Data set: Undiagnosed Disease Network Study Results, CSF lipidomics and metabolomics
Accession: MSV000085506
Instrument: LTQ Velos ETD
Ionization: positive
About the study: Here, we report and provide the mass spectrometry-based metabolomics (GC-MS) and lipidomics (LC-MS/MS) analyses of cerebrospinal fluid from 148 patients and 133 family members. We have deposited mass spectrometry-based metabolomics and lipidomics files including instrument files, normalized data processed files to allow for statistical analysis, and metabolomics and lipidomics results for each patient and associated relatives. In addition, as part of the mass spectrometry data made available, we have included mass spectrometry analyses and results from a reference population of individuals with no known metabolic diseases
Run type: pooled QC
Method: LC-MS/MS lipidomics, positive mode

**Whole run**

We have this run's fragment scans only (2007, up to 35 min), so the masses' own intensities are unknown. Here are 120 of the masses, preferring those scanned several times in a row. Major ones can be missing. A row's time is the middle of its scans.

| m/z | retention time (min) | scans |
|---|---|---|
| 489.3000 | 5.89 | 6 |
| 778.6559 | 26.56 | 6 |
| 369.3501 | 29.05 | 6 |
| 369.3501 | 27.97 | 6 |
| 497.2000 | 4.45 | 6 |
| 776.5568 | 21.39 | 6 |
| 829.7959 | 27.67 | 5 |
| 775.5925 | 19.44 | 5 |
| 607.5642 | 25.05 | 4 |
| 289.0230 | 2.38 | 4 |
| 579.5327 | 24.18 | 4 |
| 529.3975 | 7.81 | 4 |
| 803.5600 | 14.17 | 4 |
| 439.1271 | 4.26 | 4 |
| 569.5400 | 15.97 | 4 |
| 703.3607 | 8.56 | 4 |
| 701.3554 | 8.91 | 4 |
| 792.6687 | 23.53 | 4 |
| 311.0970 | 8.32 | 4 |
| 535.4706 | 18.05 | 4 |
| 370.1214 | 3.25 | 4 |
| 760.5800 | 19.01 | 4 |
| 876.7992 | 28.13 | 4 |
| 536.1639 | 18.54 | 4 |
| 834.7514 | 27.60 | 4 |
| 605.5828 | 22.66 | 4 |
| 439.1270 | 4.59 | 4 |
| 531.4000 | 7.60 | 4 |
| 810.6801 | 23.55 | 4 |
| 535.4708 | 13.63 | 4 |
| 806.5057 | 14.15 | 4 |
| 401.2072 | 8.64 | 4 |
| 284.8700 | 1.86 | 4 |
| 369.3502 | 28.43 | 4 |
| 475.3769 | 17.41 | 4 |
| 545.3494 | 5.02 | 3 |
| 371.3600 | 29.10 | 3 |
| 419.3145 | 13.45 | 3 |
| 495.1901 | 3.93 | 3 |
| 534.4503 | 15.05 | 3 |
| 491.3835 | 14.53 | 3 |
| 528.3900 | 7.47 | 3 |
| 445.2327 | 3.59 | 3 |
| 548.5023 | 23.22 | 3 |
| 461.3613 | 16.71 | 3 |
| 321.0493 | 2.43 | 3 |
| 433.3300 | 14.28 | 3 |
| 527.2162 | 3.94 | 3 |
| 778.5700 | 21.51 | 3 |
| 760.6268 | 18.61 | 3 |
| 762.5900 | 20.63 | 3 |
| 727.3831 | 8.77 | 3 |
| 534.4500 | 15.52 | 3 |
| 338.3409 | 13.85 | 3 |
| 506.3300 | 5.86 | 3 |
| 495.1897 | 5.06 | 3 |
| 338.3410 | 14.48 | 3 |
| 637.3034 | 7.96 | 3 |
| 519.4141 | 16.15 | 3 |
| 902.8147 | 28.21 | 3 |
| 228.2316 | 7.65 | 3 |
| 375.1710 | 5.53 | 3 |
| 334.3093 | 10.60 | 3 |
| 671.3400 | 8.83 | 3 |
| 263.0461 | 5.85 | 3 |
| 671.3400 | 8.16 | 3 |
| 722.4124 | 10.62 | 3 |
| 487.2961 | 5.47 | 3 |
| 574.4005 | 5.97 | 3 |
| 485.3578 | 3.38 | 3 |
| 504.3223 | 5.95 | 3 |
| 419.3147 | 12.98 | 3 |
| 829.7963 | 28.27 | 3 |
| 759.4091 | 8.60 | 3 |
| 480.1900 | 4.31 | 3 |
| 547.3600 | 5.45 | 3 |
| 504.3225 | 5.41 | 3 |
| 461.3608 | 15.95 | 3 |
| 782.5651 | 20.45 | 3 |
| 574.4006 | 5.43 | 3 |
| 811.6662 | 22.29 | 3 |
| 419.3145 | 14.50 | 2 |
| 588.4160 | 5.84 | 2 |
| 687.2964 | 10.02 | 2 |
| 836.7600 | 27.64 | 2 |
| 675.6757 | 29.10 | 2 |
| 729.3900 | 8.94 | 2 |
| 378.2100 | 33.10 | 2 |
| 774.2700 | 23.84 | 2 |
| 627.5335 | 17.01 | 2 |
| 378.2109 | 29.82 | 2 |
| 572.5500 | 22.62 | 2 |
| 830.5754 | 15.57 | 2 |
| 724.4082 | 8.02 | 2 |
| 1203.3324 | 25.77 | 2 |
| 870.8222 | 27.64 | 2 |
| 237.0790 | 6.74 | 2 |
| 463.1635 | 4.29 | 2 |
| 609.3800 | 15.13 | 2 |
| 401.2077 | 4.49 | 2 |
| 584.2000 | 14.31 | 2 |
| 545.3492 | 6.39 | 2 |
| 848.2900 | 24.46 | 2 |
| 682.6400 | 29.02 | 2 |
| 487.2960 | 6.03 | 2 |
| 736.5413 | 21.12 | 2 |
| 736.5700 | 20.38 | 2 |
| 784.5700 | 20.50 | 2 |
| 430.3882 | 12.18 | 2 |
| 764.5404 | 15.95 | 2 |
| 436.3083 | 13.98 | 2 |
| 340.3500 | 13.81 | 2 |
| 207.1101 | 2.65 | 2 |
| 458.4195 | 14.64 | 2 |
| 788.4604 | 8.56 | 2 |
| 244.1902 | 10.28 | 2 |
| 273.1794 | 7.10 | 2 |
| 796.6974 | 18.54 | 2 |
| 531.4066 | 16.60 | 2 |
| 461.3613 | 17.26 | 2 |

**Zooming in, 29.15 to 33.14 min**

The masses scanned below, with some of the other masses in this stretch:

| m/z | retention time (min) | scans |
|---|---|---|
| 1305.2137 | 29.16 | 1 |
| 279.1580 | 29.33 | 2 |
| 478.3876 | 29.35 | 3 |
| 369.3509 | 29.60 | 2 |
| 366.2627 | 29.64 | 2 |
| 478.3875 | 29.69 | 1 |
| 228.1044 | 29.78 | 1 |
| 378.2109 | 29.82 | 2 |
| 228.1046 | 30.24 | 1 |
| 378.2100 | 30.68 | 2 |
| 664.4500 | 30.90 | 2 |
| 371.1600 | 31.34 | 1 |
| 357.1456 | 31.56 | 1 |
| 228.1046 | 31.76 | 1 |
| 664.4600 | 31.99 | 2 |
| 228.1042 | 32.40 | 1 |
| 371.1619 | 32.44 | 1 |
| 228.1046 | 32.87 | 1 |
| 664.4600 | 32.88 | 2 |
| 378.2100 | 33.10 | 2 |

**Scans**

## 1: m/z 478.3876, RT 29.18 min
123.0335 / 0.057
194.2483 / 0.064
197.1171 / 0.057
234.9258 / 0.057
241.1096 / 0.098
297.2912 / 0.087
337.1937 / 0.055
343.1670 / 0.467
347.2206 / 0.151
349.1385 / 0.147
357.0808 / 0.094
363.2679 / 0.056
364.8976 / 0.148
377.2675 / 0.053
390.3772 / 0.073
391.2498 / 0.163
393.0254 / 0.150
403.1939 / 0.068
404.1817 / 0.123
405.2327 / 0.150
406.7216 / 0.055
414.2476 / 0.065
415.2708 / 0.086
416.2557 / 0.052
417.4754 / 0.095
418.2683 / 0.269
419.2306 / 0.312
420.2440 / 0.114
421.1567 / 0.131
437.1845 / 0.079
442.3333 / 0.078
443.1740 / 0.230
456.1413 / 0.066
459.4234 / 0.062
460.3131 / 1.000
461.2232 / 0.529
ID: Ion formula probably C29H52NO4+. This scan alone may not settle the call. Some main peaks are unassigned, so the spectrum may be mixed.

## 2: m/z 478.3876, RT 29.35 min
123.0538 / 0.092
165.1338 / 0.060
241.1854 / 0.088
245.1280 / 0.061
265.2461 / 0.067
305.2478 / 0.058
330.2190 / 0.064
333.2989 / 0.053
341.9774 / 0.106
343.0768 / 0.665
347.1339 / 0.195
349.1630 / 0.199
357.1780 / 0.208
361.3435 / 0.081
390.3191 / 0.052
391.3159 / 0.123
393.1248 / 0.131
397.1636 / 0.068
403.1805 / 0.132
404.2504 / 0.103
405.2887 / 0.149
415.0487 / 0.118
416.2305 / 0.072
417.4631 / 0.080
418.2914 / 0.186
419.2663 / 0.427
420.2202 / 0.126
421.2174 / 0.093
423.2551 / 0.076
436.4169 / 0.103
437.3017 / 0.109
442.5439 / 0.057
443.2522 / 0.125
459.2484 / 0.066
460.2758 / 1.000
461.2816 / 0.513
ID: Ion formula probably C29H52NO4+. Some main peaks are unassigned, so the spectrum may be mixed.

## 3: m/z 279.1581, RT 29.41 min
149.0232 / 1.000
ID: Ion C16H23O4+, likely [M+H]+ of C16H22O4; structure open.
Structure candidates for C16H22O4 [M+H]+, most likely first:
Octyl hydrogen phthalate, CCCCCCCCOC(=O)c1ccccc1C(=O)O 26%
Dibutyl phthalate, CCCCOC(=O)c1ccccc1C(=O)OCCCC 7%
Diisobutyl phthalate, CC(C)COC(=O)c1ccccc1C(=O)OCC(C)C 6%
not listed 61%
Annotated peaks:
149.0232 C8H5O3+

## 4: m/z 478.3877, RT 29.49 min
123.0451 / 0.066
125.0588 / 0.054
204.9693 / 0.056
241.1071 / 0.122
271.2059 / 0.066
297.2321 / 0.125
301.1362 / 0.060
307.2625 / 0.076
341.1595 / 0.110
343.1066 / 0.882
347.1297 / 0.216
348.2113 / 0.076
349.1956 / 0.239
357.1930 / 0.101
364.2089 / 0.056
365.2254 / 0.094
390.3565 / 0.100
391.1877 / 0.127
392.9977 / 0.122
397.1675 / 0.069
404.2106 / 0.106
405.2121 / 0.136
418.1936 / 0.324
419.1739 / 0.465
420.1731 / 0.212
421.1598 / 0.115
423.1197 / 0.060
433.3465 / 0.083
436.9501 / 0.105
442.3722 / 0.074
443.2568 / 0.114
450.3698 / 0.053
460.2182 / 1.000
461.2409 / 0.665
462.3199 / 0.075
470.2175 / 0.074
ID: Ion formula probably C29H52NO4+. Some main peaks are unassigned, so the spectrum may be mixed.

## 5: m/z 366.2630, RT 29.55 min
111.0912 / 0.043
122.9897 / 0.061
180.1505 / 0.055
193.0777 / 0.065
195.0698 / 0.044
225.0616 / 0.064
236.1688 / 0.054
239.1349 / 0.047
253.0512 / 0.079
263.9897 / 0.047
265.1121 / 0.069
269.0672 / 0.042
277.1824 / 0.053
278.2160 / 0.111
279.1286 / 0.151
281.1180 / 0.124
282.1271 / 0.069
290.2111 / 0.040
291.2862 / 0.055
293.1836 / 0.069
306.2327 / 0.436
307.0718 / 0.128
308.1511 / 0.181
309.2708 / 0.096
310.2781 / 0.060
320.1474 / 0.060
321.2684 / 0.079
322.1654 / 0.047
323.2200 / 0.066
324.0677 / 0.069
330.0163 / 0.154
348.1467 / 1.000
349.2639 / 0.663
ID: Ion formula probably C21H36NO4+. Some main peaks are unassigned, so the spectrum may be mixed.

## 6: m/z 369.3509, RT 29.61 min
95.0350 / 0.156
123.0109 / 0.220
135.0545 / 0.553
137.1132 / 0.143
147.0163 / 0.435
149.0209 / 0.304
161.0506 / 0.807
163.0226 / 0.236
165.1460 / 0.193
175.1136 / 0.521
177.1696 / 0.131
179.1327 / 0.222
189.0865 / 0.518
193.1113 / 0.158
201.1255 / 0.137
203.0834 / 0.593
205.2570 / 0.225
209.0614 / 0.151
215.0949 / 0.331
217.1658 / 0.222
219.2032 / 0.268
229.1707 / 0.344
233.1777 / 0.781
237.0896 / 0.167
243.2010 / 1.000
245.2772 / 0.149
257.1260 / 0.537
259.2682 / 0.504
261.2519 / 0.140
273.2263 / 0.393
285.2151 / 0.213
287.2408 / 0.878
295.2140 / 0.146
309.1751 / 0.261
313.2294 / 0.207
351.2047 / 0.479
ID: Composition C27H45+; not identified further. This scan alone may not settle the call. Some main peaks are unassigned, so the spectrum may be mixed.

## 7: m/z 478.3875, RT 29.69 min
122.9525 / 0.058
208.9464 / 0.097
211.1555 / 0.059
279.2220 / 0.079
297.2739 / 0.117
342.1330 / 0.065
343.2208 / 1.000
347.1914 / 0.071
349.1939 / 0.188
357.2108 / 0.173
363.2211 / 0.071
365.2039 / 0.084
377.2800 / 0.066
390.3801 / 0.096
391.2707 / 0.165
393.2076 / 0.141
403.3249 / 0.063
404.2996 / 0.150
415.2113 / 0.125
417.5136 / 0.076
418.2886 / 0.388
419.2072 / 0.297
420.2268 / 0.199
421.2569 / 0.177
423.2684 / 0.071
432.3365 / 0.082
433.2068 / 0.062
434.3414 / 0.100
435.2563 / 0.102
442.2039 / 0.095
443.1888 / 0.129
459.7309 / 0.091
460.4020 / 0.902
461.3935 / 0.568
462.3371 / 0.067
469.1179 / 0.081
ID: Ion formula probably C29H52NO4+. Some main peaks are unassigned, so the spectrum may be mixed.

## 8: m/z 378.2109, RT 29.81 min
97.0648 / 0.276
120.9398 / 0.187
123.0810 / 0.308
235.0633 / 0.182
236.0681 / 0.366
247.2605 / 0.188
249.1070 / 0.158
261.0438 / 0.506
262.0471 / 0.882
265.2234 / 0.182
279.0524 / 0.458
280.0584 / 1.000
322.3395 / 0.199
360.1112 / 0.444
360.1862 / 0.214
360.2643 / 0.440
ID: By mass alone: 123.0810 C8H11O+, 97.0648 C6H9O+.

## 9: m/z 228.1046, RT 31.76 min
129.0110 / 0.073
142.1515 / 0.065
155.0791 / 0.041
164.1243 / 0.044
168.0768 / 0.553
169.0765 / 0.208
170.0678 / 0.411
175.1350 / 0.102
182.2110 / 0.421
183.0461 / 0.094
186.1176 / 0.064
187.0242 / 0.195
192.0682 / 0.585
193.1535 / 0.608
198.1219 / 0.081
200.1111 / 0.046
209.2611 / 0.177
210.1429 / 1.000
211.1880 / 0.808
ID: No annotation.

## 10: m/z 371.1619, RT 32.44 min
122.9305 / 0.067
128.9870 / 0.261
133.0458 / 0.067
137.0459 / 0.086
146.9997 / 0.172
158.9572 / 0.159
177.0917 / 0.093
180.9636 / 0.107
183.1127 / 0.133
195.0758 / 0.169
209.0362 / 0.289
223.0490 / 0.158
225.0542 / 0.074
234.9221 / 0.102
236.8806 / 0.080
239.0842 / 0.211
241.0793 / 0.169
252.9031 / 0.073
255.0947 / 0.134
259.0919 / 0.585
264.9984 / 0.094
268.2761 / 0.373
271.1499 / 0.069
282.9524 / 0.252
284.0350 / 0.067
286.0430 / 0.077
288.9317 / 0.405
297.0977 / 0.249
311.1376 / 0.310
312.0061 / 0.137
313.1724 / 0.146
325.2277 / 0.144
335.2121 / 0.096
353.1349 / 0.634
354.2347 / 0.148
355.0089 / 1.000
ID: By mass alone: 137.0459 C5H5N4O+.

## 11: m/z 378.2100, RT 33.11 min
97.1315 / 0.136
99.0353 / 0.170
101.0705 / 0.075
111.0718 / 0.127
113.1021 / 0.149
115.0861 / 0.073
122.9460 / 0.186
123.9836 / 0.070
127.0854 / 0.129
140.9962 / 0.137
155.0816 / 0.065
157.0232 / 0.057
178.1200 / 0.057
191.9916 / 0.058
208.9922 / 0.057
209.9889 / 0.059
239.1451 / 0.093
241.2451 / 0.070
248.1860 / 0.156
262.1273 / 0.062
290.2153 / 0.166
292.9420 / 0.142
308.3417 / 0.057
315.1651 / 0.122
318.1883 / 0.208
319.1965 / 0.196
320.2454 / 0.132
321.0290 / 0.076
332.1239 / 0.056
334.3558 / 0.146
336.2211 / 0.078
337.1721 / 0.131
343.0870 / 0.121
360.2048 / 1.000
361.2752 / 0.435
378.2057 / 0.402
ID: By mass alone: 155.0816 C7H11N2O2+, 115.0861 C5H11N2O+, 101.0705 C4H9N2O+.

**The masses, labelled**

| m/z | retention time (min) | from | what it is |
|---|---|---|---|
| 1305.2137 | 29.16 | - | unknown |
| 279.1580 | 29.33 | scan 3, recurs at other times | probably C16H22O4 [M+H]+ (perhaps background, or a peak's tail) |
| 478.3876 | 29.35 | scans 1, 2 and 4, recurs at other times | tentatively C29H52NO4+ (the spectrum may be mixed) (perhaps background, or a peak's tail) |
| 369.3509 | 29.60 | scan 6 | probably C27H45+ (the spectrum may be mixed) |
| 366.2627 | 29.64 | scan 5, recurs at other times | tentatively C21H36NO4+ (the spectrum may be mixed) (perhaps background, or a peak's tail) |
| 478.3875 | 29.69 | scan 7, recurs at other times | tentatively C29H52NO4+ (the spectrum may be mixed) (perhaps background, or a peak's tail) |
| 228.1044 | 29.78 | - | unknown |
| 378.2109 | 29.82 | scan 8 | unknown |
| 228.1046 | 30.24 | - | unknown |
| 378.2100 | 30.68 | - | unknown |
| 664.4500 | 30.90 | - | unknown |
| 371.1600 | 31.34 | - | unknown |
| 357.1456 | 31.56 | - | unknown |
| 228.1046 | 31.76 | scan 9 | unknown |
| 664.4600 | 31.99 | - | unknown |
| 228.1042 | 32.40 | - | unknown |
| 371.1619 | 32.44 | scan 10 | unknown |
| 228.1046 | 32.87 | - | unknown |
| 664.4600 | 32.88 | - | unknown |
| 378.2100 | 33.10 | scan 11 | unknown |